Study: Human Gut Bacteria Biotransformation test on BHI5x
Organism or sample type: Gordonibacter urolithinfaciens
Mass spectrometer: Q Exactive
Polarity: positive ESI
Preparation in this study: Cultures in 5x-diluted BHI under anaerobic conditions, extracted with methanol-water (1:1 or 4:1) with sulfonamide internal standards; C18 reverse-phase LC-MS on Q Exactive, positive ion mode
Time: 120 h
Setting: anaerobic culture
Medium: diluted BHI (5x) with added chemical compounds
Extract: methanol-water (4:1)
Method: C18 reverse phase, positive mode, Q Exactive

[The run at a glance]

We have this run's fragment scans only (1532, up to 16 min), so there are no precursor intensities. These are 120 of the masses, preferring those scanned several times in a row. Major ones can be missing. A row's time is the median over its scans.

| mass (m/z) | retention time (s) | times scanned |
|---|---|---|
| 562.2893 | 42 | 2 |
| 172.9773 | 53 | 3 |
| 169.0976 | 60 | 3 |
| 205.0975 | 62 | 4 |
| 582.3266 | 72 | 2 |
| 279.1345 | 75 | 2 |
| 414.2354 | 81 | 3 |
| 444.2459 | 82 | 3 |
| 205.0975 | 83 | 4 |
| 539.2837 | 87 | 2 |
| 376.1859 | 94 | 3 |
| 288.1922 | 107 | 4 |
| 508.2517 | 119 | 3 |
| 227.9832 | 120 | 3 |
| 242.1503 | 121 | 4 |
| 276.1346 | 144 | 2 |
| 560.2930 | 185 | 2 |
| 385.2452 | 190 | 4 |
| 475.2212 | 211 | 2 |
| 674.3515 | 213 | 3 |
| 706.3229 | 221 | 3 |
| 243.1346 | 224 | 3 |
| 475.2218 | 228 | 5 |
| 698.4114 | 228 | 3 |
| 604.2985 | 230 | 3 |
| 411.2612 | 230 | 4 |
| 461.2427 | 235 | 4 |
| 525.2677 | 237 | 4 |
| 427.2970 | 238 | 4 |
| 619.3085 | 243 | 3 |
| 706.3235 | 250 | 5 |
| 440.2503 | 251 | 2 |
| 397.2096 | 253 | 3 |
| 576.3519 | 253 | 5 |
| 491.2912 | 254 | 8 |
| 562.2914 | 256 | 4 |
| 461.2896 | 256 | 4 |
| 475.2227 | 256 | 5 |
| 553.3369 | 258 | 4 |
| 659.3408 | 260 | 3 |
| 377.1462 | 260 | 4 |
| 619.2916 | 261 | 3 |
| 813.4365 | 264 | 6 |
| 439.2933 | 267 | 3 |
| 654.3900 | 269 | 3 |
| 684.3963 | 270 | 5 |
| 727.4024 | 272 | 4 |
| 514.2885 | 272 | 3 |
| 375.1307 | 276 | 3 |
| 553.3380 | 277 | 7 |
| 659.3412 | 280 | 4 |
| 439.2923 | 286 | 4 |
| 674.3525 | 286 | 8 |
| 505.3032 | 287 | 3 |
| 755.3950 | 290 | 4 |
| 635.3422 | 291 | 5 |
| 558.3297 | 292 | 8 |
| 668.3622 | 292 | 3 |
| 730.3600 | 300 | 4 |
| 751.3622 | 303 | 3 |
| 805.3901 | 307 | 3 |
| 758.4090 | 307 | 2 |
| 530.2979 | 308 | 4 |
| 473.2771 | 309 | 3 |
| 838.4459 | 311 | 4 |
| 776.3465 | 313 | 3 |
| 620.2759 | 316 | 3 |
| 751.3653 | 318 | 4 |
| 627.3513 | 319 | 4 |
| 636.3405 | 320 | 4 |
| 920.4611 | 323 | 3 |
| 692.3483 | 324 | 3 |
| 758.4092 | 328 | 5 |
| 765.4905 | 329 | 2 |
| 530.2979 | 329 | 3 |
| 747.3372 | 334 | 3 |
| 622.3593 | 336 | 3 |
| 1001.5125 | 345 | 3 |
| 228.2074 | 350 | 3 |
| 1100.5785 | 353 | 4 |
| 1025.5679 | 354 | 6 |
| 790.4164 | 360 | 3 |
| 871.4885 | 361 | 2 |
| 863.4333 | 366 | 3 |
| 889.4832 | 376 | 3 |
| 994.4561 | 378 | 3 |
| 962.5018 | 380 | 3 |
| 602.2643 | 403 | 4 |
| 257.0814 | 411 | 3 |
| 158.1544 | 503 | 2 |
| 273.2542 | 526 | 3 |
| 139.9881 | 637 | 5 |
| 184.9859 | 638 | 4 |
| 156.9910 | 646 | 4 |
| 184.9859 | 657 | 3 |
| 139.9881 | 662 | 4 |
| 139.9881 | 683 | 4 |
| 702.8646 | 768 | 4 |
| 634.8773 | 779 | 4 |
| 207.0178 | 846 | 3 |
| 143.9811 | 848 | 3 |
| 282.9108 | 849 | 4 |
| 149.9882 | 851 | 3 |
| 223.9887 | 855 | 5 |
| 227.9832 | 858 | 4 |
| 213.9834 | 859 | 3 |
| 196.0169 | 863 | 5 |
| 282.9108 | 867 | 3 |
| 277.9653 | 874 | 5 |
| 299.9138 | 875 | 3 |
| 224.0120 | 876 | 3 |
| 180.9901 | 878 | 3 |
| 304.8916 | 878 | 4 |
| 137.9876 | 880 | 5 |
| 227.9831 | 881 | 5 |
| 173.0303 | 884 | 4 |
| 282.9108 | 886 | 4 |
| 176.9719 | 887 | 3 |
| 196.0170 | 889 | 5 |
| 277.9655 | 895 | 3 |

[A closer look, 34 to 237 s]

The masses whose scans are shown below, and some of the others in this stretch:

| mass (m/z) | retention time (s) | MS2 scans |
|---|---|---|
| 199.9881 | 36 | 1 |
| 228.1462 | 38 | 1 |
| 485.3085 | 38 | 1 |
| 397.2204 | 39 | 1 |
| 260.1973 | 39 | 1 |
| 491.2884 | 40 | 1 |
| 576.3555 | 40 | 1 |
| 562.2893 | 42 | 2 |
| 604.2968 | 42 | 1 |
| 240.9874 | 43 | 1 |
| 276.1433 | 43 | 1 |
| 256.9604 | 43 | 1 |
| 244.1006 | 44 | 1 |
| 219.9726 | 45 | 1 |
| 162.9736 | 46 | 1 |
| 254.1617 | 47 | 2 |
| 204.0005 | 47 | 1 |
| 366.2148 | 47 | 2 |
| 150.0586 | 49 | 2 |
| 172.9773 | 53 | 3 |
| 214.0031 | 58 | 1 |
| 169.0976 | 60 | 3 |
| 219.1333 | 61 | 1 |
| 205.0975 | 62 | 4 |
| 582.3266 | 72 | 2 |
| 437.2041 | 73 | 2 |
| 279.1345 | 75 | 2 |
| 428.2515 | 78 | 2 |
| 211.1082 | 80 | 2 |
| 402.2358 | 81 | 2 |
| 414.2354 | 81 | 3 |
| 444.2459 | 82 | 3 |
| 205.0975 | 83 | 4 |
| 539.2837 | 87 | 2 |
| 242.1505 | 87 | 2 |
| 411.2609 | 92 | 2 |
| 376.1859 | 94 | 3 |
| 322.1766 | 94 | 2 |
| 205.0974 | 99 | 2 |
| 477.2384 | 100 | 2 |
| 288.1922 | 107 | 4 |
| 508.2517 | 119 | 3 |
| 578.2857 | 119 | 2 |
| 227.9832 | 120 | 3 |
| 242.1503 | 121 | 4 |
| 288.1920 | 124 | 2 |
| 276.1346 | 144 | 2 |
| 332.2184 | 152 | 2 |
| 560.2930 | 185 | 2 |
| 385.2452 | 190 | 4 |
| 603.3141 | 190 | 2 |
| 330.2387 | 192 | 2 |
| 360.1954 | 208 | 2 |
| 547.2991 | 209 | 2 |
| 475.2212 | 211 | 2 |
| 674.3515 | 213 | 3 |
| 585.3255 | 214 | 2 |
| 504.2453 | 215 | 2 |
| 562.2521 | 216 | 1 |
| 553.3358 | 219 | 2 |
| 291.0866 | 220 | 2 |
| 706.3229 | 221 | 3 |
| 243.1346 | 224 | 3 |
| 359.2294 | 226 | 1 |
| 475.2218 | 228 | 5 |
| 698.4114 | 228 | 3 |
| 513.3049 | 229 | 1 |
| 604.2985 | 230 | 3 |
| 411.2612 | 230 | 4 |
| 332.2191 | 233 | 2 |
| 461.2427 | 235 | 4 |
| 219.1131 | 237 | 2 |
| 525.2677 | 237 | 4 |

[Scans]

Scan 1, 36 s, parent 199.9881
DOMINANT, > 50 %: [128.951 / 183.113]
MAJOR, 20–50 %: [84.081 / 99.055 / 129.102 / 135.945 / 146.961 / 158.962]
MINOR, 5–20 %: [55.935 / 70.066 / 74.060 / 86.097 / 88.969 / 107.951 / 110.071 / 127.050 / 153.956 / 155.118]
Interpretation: Reads as inorganic or metal-containing ion. This scan alone may not settle the call. (p = 0.70)

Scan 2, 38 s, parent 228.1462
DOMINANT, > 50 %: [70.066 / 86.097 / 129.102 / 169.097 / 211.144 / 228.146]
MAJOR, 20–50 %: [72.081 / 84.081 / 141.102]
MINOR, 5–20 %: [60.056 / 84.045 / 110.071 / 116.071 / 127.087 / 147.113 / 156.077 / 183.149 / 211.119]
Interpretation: Ion C9H18N5O2+, likely [M+H]+ of C9H17N5O2; structure open. This scan alone may not settle the call. (p = 0.87).
Assigned peaks: 70.066: C4H8N+ (loss of C5H10N4O2); 72.081: C4H10N+ (loss of C5H8N4O2); 84.045: C4H6NO+ (loss of C5H12N4O); 84.081: C5H10N+ (loss of C4H8N4O2); 86.097: C5H12N+ (loss of C4H6N4O2); 110.071: C5H8N3+ (loss of C4H10N2O2); 116.071: C5H10NO2+ (loss of C4H8N4); 127.087: C6H11N2O+ (loss of C3H7N3O); 129.102: C6H13N2O+ (loss of C3H5N3O); 141.102: C7H13N2O+ (loss of C2H5N3O); 147.113: C6H15N2O2+ (loss of C3H3N3); 156.077: C6H10N3O2+ (loss of C3H8N2); 169.097: C8H13N2O2+ (loss of CH5N3); 211.119: C9H15N4O2+ (loss of NH3); 228.146: C9H18N5O2+ (precursor)
Candidates for C9H17N5O2 [M+H]+, with the chance of each: CC1NC(=O)C(CCCNC(=N)N)NC1=O (in silico) (0.11); other (0.89)

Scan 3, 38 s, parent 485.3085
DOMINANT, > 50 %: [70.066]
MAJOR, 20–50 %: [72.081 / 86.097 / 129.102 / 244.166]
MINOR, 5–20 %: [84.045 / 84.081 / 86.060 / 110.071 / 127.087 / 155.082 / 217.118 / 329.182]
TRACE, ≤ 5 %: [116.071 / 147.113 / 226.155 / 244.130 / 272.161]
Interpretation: Ion C22H41N6O6+, likely [M+H]+ of C22H40N6O6; structure open. (p = 0.81).
Assigned peaks: 70.066: C4H8N+; 72.081: C4H10N+; 84.045: C4H6NO+; 84.081: C5H10N+; 86.060: C4H8NO+; 86.097: C5H12N+; 110.071: C5H8N3+; 116.071: C5H10NO2+; 127.087: C6H11N2O+; 129.102: C6H13N2O+; 147.113: C6H15N2O2+; 155.082: C7H11N2O2+; 217.118: C9H17N2O4+; 226.155: C11H20N3O2+; 244.130: C10H18N3O4+; 244.166: C11H22N3O3+; 272.161: C12H22N3O4+; 329.182: C14H25N4O5+ (loss of C8H16N2O)

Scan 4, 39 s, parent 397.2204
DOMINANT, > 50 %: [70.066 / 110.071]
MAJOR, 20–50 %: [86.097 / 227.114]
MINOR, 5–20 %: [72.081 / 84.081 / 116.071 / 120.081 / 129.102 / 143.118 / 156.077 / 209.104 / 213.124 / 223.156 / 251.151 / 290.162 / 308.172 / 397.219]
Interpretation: Ion C17H29N6O5+, likely [M+H]+ of C17H28N6O5; structure open. (p = 0.80). Class: Polypeptides.
Assigned peaks: 70.066: C4H8N+; 72.081: C4H10N+; 84.081: C5H10N+; 86.097: C5H12N+; 110.071: C5H8N3+; 116.071: C5H10NO2+; 120.081: C8H10N+; 129.102: C6H13N2O+; 143.118: C7H15N2O+; 156.077: C6H10N3O2+; 209.104: C9H13N4O2+ (loss of C8H16N2O3); 213.124: C10H17N2O3+ (loss of C7H12N4O2); 223.156: C11H19N4O+ (loss of C6H10N2O4); 227.114: C9H15N4O3+ (loss of C8H14N2O2); 251.151: C12H19N4O2+ (loss of C5H10N2O3); 290.162: C14H20N5O2+ (loss of C3H9NO3); 308.172: C14H22N5O3+ (loss of C3H7NO2); 397.219: C17H29N6O5+ (precursor)

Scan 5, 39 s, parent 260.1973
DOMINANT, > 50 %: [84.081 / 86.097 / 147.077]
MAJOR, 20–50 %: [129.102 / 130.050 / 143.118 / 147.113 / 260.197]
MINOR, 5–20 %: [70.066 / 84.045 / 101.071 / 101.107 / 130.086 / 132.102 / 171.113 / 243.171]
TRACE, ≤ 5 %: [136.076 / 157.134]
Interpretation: Ion C12H26N3O3+, likely [M+H]+ of C12H25N3O3; structure open. (p = 0.97).
Assigned peaks: 70.066: C4H8N+ (loss of C8H18N2O3); 84.045: C4H6NO+ (loss of C8H20N2O2); 84.081: C5H10N+ (loss of C7H16N2O3); 86.097: C5H12N+ (loss of C7H14N2O3); 101.071: C4H9N2O+ (loss of C8H17NO2); 101.107: C5H13N2+ (loss of C7H13NO3); 129.102: C6H13N2O+ (loss of C6H13NO2); 130.050: C5H8NO3+ (loss of C7H18N2); 130.086: C6H12NO2+ (loss of C6H14N2O); 132.102: C6H14NO2+ (loss of C6H12N2O); 136.076: C8H10NO+; 143.118: C7H15N2O+ (loss of C5H11NO2); 147.077: C5H11N2O3+ (loss of C7H15N); 147.113: C6H15N2O2+ (loss of C6H11NO); 157.134: C8H17N2O+ (loss of C4H9NO2); 171.113: C8H15N2O2+ (loss of C4H11NO); 243.171: C12H23N2O3+ (loss of NH3); 260.197: C12H26N3O3+ (precursor)
Candidates for C12H25N3O3 [M+H]+, with the chance of each: Lysyl-Isoleucine, CCC(C)C(NC(=O)C(N)CCCCN)C(=O)O (0.09); isoleucyl-lysine, CCC(C)C(N)C(=O)NC(CCCCN)C(=O)O (0.05); H-Lys-Leu-OH, CC(C)CC(NC(=O)C(N)CCCCN)C(=O)O (0.05); 6-amino-2-(2-aminohexanoylamino)hexanoic acid, CCCCC(N)C(=O)NC(CCCCN)C(=O)O (0.03); other (0.78)

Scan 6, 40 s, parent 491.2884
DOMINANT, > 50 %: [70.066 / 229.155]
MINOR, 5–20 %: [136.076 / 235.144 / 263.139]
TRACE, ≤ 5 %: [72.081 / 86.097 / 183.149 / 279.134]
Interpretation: Ion C25H39N4O6+, likely [M+H]+ of C25H38N4O6; structure open. (p = 0.87).
Assigned peaks: 70.066: C4H8N+; 72.081: C4H10N+; 136.076: C8H10NO+; 229.155: C11H21N2O3+; 235.144: C13H19N2O2+; 263.139: C14H19N2O3+
Candidates for C25H38N4O6 [M+H]+, with the chance of each: tyrosyl-l-valyl-l-prolyl-l-leucine, CC(C)CC(NC(=O)C1CCCN1C(=O)C(NC(=O)C(N)Cc1ccc(O)cc1)C(C)C)C(=O)O (0.18); CCC(C)C(NC(=O)C1CCCN1C(=O)C(NC(=O)C(N)Cc1ccc(O)cc1)C(C)C)C(=O)O (in silico) (0.03); other (0.79)

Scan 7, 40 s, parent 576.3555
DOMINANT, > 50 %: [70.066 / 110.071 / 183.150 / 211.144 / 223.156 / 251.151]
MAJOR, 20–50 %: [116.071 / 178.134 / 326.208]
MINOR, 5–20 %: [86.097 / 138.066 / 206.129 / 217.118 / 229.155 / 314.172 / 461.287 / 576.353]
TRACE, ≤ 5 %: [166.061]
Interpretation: Formula candidates: C33H46N5O4+, score 0.20. Fragments with one fitting formula: 138.066 C6H8N3O+, 116.071 C5H10NO2+, 110.071 C5H8N3+, 86.097 C5H12N+, 70.066 C4H8N+. Often a marker: 110.071 (histidine immonium), 70.066 (proline immonium); isomers are possible.

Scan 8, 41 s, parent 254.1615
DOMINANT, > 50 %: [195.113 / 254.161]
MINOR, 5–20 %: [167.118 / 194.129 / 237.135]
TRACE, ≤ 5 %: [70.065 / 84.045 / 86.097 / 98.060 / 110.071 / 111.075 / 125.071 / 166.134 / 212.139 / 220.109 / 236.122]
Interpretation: [M+H]+ of C11H19N5O2; a weak lead is Verpacamide A, NC(N)=NCCCC1NC(=O)C2CCCN2C1=O or something close to it. (p = 0.60). Class: Carboxylic acids and derivatives.
Assigned peaks: 167.118: C9H15N2O+ (loss of C2H5N3O); 194.129: C10H16N3O+ (loss of CH4N2O); 195.113: C10H15N2O2+ (loss of CH5N3); 237.135: C11H17N4O2+ (loss of NH3); 254.161: C11H20N5O2+ (precursor)

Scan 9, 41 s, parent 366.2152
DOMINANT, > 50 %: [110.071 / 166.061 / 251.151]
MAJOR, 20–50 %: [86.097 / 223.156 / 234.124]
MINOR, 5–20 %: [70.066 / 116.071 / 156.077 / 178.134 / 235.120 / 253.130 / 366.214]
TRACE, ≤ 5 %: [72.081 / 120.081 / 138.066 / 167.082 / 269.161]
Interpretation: [M+H]+ of C17H27N5O4; a weak lead is CC(C)CC(N)C(=O)NC(Cc1cnc[nH]1)C(=O)N1CCCC1C(=O)O or something close to it. (p = 0.53).
Assigned peaks: 70.066: C4H8N+; 86.097: C5H12N+; 110.071: C5H8N3+; 116.071: C5H10NO2+; 156.077: C6H10N3O2+; 166.061: C7H8N3O2+; 178.134: C10H16N3+ (loss of C7H12N2O4); 223.156: C11H19N4O+ (loss of C6H9NO3); 234.124: C12H16N3O2+ (loss of C5H12N2O2); 235.120: C11H15N4O2+ (loss of C6H13NO2); 251.151: C12H19N4O2+ (loss of C5H9NO2); 253.130: C11H17N4O3+ (loss of C6H11NO); 366.214: C17H28N5O4+ (precursor)
Candidates for C17H27N5O4 [M+H]+, with the chance of each: CC(C)CC(N)C(=O)NC(Cc1cnc[nH]1)C(=O)N1CCCC1C(=O)O (0.39); CCC(C)C(N)C(=O)NC(Cc1cnc[nH]1)C(=O)N1CCCC1C(=O)O (0.17); other (0.44)

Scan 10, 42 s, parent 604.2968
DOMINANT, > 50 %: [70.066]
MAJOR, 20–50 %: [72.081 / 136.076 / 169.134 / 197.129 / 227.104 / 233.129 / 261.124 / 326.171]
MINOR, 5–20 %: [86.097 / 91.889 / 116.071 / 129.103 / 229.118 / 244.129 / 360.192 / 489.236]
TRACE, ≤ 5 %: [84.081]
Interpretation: [M+H]+ of C29H41N5O9; a weak lead is beta-casochemotide-1, CC(C)C(NC(=O)C1CCCN1C(=O)C(N)Cc1ccc(O)cc1)C(=O)NC(CCC(=O)O)C(=O)N1CCCC1C(=O)O or something close to it. (p = 0.53). Class: Polypeptides.
Assigned peaks: 70.066: C4H8N+; 72.081: C4H10N+; 84.081: C5H10N+; 86.097: C5H12N+; 116.071: C5H10NO2+; 129.103: C6H13N2O+; 136.076: C8H10NO+; 169.134: C9H17N2O+; 197.129: C10H17N2O2+; 229.118: C10H17N2O4+; 233.129: C13H17N2O2+; 244.129: C10H18N3O4+; 261.124: C14H17N2O3+; 326.171: C15H24N3O5+; 360.192: C19H26N3O4+
Candidates for C29H41N5O9 [M+H]+, with the chance of each: beta-casochemotide-1, CC(C)C(NC(=O)C1CCCN1C(=O)C(N)Cc1ccc(O)cc1)C(=O)NC(CCC(=O)O)C(=O)N1CCCC1C(=O)O (0.44); other (0.56)

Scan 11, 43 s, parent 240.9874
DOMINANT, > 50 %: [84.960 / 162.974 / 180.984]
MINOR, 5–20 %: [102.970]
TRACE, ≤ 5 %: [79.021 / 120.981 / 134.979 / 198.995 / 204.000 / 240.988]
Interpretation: Reads as inorganic or metal-containing ion. (p = 0.80)

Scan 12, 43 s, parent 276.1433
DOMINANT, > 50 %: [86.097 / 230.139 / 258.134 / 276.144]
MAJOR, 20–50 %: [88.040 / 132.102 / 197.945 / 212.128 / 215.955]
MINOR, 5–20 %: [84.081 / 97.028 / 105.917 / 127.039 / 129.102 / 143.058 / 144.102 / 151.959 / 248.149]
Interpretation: Appears at about the same time as scan 8, and together they fit one molecule, C11H19N5O2, as [M+H]+ there and [M+Na]+ here. The ion is then C11H19N5NaO2+.
Assigned peaks: 84.081: C5H10N+ (loss of C6H9N4NaO2); 86.097: C5H12N+ (loss of C6H7N4NaO2); 88.040: C3H6NO2+ (loss of C8H13N4Na); 97.028: C5H5O2+ (loss of C6H14N5Na); 127.039: C7H6NNa+•; 129.102: C6H13N2O+ (loss of C5H6N3NaO); 132.102: C6H14NO2+ (loss of C5H5N4Na); 143.058: C7H8N2Na+ (loss of C4H11N3O2); 144.102: C7H14NO2+ (loss of C4H5N4Na); 248.149: C10H19N5NaO+ (loss of CO); 258.134: C11H17N5NaO+ (loss of H2O); 276.144: C11H19N5NaO2+ (precursor)

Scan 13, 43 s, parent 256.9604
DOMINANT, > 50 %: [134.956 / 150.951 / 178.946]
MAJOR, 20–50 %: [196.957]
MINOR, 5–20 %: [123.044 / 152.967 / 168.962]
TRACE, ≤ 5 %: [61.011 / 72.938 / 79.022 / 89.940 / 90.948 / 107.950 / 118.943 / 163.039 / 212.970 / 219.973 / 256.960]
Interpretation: Reads as inorganic or metal-containing ion. (p = 0.80)

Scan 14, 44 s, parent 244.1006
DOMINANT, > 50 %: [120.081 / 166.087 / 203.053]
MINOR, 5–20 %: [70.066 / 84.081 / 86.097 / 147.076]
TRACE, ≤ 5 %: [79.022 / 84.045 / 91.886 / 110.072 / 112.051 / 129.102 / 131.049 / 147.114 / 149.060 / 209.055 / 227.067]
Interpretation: Fragments with one fitting formula: 166.087 C9H12NO2+, 147.076 C5H11N2O3+, 120.081 C8H10N+, 86.097 C5H12N+, 84.081 C5H10N+, 70.066 C4H8N+. Often a marker: 120.081 (phenylalanine immonium), 70.066 (proline immonium); isomers are possible.

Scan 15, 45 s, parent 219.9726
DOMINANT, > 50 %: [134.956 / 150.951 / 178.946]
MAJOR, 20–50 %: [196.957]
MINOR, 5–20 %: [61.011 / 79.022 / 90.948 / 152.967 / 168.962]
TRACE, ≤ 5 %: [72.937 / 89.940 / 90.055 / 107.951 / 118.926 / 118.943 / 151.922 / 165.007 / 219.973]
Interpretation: Reads as inorganic or metal-containing ion. (p = 0.80)

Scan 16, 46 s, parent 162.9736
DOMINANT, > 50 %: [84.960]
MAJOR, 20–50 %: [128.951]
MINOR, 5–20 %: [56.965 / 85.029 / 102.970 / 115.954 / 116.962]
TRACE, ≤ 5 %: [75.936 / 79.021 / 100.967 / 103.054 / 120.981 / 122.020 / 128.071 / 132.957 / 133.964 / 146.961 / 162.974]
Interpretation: Reads as inorganic or metal-containing ion. (p = 0.80)

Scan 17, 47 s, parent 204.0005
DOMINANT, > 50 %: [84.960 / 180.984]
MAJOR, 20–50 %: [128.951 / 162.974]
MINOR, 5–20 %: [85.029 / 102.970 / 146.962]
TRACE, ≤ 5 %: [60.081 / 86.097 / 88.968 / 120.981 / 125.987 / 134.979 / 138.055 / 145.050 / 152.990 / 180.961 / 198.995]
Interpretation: Reads as inorganic or metal-containing ion. (p = 0.80)

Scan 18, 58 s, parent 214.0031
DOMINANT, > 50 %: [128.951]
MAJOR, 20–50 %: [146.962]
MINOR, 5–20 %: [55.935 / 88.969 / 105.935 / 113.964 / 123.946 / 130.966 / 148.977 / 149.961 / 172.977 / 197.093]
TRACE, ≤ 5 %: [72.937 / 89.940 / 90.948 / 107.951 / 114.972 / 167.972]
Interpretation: Reads as inorganic or metal-containing ion. (p = 0.80)

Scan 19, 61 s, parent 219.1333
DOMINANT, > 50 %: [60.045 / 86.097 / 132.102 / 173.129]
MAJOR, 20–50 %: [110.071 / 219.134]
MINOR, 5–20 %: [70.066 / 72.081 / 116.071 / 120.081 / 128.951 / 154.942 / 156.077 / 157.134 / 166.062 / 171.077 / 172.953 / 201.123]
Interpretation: Ion C9H19N2O4+, likely [M+H]+ of C9H18N2O4; structure open. (p = 0.97).
Assigned peaks: 60.045: C2H6NO+ (loss of C7H13NO3); 70.066: C4H8N+ (loss of C5H11NO4); 72.081: C4H10N+ (loss of C5H9NO4); 86.097: C5H12N+ (loss of C4H7NO4); 116.071: C5H10NO2+ (loss of C4H9NO2); 120.081: C8H10N+; 132.102: C6H14NO2+ (loss of C3H5NO2); 157.134: C8H17N2O+ (loss of CH2O3); 171.077: C7H11N2O3+; 173.129: C8H17N2O2+ (loss of CH2O2); 201.123: C9H17N2O3+ (loss of H2O); 219.134: C9H19N2O4+ (precursor)

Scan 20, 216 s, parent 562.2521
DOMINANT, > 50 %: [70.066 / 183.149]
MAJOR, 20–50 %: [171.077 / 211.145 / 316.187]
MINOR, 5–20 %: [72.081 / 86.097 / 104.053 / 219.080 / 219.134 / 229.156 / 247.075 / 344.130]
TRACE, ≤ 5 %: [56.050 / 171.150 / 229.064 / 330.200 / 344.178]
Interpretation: Fragments with one fitting formula: 171.077 C7H11N2O3+, 86.097 C5H12N+, 72.081 C4H10N+, 70.066 C4H8N+. Often a marker: 86.097 (leucine or isoleucine immonium), 70.066 (proline immonium); isomers are possible.

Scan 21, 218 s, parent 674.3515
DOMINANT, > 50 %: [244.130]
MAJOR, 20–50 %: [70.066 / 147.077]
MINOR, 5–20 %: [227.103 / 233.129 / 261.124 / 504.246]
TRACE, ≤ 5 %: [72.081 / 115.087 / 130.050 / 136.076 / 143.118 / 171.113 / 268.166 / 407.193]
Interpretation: [M+H]+ of C32H47N7O9; a weak lead is CC(N)C(=O)NC(C(=O)N1CCCC1C(=O)NC(Cc1ccc(O)cc1)C(=O)N1CCCC1C(=O)NC(CCC(N)=O)C(=O)O)C(C)C or something close to it. (p = 0.52). Class: Carboxylic acids and derivatives.
Assigned peaks: 70.066: C4H8N+; 130.050: C5H8NO3+; 147.077: C5H11N2O3+; 227.103: C10H15N2O4+; 233.129: C13H17N2O2+; 244.130: C10H18N3O4+; 261.124: C14H17N2O3+; 504.246: C24H34N5O7+ (loss of C8H14N2O2)
Candidates for C32H47N7O9 [M+H]+, with the chance of each: CC(N)C(=O)NC(C(=O)N1CCCC1C(=O)NC(Cc1ccc(O)cc1)C(=O)N1CCCC1C(=O)NC(CCC(N)=O)C(=O)O)C(C)C (0.47); other (0.53)

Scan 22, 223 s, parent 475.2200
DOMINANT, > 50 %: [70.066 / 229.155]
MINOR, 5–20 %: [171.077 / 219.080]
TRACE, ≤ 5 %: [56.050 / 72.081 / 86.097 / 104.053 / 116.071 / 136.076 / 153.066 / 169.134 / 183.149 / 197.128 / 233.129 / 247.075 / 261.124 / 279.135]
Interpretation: Fragments with one fitting formula: 171.077 C7H11N2O3+, 70.066 C4H8N+. Often a marker: 70.066 (proline immonium); isomers are possible.

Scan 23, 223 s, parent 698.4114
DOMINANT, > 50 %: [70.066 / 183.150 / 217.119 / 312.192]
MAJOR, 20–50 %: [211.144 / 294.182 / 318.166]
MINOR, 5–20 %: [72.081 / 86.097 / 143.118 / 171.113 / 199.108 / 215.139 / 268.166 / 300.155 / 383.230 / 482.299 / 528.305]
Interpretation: Ion C32H56N7O10+, likely [M+H]+ of C32H55N7O10; structure open. (p = 0.84).
Assigned peaks: 70.066: C4H8N+; 72.081: C4H10N+; 86.097: C5H12N+; 143.118: C7H15N2O+; 171.113: C8H15N2O2+; 183.150: C10H19N2O+; 199.108: C9H15N2O3+; 211.144: C11H19N2O2+; 215.139: C10H19N2O3+; 217.119: C9H17N2O4+; 268.166: C13H22N3O3+; 294.182: C15H24N3O3+; 300.155: C13H22N3O5+; 312.192: C15H26N3O4+; 318.166: C13H24N3O6+; 383.230: C18H31N4O5+; 482.299: C23H40N5O6+

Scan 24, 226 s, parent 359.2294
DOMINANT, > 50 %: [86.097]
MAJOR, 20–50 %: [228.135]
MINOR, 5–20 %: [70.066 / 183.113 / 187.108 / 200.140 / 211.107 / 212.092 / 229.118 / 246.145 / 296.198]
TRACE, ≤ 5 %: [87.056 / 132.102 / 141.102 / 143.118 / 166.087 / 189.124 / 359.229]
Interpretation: [M+H]+ of C16H30N4O5; a weak lead is Leu-Asn-Ile, CCC(C)C(NC(=O)C(CC(N)=O)NC(=O)C(N)CC(C)C)C(=O)O or something close to it. (p = 0.52).
Assigned peaks: 70.066: C4H8N+; 86.097: C5H12N+; 132.102: C6H14NO2+; 166.087: C9H12NO2+ (loss of C7H19N3O3); 183.113: C9H15N2O2+ (loss of C7H16N2O3); 187.108: C8H15N2O3+ (loss of C8H16N2O2); 200.140: C9H18N3O2+ (loss of C7H13NO3); 211.107: C10H15N2O3+ (loss of C6H16N2O2); 212.092: C10H14NO4+ (loss of C6H17N3O); 228.135: C10H18N3O3+ (loss of C6H13NO2); 229.118: C10H17N2O4+ (loss of C6H14N2O); 246.145: C10H20N3O4+ (loss of C6H11NO); 296.198: C15H26N3O3+ (loss of CH5NO2); 359.229: C16H31N4O5+ (precursor)
Candidates for C16H30N4O5 [M+H]+, with the chance of each: Leu-Asn-Ile, CCC(C)C(NC(=O)C(CC(N)=O)NC(=O)C(N)CC(C)C)C(=O)O (0.17); Ile-Asn-Ile, CCC(C)C(N)C(=O)NC(CC(N)=O)C(=O)NC(C(=O)O)C(C)CC (0.12); Ile-Asn-Leu, CCC(C)C(N)C(=O)NC(CC(N)=O)C(=O)NC(CC(C)C)C(=O)O (0.07); Leu-Asn-Leu, CC(C)CC(N)C(=O)NC(CC(N)=O)C(=O)NC(CC(C)C)C(=O)O (0.06); other (0.58)

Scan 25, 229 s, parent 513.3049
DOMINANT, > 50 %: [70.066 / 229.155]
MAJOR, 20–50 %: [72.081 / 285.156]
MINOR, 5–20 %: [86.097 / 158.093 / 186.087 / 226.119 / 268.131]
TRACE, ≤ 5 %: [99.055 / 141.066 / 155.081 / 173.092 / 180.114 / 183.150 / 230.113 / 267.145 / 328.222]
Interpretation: Best ion formula, uncertain: C23H41N6O7+. (p = 0.59).
Assigned peaks: 70.066: C4H8N+; 72.081: C4H10N+; 86.097: C5H12N+; 141.066: C6H9N2O2+; 158.093: C6H12N3O2+; 173.092: C7H13N2O3+; 186.087: C7H12N3O3+; 226.119: C10H16N3O3+; 229.155: C11H21N2O3+; 285.156: C12H21N4O4+

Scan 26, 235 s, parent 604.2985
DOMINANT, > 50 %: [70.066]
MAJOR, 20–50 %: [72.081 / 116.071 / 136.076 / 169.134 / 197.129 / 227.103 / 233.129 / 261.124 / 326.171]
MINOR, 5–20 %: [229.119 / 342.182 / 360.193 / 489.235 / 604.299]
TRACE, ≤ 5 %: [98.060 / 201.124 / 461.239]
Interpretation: [M+H]+ of C29H41N5O9; a weak lead is beta-casochemotide-1, CC(C)C(NC(=O)C1CCCN1C(=O)C(N)Cc1ccc(O)cc1)C(=O)NC(CCC(=O)O)C(=O)N1CCCC1C(=O)O or something close to it. (p = 0.52). Class: Polypeptides.
Assigned peaks: 70.066: C4H8N+; 72.081: C4H10N+; 116.071: C5H10NO2+; 136.076: C8H10NO+; 169.134: C9H17N2O+; 197.129: C10H17N2O2+; 227.103: C10H15N2O4+; 229.119: C10H17N2O4+; 233.129: C13H17N2O2+; 261.124: C14H17N2O3+; 326.171: C15H24N3O5+; 342.182: C19H24N3O3+; 360.193: C19H26N3O4+; 489.235: C24H33N4O7+ (loss of C5H9NO2); 604.299: C29H42N5O9+ (precursor)

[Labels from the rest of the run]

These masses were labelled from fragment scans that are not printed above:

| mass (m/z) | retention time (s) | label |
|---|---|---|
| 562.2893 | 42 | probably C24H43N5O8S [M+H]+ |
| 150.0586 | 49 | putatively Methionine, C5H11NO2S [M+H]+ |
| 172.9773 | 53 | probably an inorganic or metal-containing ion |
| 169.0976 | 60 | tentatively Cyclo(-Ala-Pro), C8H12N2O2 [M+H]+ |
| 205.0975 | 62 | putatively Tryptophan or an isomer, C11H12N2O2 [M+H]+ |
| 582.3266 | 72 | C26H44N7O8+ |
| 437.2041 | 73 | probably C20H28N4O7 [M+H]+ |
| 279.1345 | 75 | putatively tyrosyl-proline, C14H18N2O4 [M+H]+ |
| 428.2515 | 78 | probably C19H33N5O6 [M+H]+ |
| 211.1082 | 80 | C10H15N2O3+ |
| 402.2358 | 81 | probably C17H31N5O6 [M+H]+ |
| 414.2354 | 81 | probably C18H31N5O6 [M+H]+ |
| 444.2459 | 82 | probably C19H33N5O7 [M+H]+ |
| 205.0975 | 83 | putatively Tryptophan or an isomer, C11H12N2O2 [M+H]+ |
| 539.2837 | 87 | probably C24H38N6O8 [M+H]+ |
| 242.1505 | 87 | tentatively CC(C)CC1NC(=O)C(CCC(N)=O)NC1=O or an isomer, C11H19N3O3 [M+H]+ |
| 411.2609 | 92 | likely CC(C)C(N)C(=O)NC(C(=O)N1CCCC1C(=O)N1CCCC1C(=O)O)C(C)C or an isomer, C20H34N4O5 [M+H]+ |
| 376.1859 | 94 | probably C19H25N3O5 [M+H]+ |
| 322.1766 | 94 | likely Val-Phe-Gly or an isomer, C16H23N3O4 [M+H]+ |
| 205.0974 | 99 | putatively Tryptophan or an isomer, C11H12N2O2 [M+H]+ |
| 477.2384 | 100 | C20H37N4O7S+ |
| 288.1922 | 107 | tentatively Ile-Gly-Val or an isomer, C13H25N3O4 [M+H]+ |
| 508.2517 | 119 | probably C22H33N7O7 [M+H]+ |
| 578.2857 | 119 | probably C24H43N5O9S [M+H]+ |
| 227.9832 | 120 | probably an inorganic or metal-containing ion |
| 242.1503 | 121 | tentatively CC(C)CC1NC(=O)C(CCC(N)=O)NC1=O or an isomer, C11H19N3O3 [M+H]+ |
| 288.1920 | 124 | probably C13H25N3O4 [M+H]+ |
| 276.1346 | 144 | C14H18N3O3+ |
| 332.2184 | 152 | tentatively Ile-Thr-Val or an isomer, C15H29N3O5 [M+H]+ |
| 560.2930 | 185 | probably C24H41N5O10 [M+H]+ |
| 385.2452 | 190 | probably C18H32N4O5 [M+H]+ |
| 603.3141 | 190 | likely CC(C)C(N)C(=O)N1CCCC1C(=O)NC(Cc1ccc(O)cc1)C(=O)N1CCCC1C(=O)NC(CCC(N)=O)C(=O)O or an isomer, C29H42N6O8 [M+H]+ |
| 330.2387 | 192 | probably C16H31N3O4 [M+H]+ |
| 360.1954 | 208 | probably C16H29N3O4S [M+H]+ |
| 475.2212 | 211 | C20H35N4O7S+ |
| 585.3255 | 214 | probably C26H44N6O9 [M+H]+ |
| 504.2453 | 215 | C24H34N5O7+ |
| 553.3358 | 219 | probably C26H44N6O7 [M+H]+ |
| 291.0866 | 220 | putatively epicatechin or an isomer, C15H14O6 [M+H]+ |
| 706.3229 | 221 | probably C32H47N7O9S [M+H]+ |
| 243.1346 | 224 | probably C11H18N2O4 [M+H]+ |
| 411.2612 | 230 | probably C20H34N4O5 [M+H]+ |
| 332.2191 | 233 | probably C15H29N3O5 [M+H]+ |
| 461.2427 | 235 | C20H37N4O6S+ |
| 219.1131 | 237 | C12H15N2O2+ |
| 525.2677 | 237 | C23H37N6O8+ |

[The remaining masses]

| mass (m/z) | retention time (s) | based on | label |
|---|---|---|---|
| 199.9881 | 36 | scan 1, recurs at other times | probably an inorganic or metal-containing ion (perhaps background, or a peak's tail) |
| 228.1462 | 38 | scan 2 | probably C9H17N5O2 [M+H]+ |
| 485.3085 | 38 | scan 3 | probably C22H40N6O6 [M+H]+ |
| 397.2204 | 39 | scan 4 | probably C17H28N6O5 [M+H]+ |
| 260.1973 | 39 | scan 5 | probably C12H25N3O3 [M+H]+ |
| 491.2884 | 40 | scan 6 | probably C25H38N4O6 [M+H]+ |
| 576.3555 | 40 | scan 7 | unlabelled |
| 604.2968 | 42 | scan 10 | tentatively beta-casochemotide-1 or an isomer, C29H41N5O9 [M+H]+ |
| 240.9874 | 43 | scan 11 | probably an inorganic or metal-containing ion |
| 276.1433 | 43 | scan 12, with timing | probably [M+Na]+ of the molecule that gives 254.1617 (tentatively Verpacamide A or an isomer) |
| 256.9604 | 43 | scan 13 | probably an inorganic or metal-containing ion |
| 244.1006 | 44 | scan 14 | unlabelled |
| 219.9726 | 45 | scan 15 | probably an inorganic or metal-containing ion |
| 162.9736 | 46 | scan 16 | probably an inorganic or metal-containing ion |
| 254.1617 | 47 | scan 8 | tentatively Verpacamide A or an isomer, C11H19N5O2 [M+H]+ |
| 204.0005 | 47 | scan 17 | probably an inorganic or metal-containing ion |
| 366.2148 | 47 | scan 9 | tentatively CC(C)CC(N)C(=O)NC(Cc1cnc[nH]1)C(=O)N1CCCC1C(=O)O or an isomer, C17H27N5O4 [M+H]+ |
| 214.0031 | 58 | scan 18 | probably an inorganic or metal-containing ion |
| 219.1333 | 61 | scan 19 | probably C9H18N2O4 [M+H]+ |
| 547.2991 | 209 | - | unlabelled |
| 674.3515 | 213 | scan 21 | tentatively CC(N)C(=O)NC(C(=O)N1CCCC1C(=O)NC(Cc1ccc(O)cc1)C(=O)N1CCCC1C(=O)NC(CCC(N)=O)C(=O)O)C(C)C or an isomer, C32H47N7O9 [M+H]+ |
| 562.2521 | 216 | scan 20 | unlabelled |
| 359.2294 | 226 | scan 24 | tentatively Leu-Asn-Ile or an isomer, C16H30N4O5 [M+H]+ |
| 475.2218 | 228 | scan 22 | unlabelled |
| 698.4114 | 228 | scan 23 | probably C32H55N7O10 [M+H]+ |
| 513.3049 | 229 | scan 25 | tentatively C23H41N6O7+ |
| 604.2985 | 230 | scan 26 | tentatively beta-casochemotide-1 or an isomer, C29H41N5O9 [M+H]+ |

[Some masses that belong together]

- At 47 s, 2 masses probably come from one molecule, tentatively Verpacamide A or an isomer (C11H19N5O2): 254.1617 [M+H]+ and 276.1433 [M+Na]+.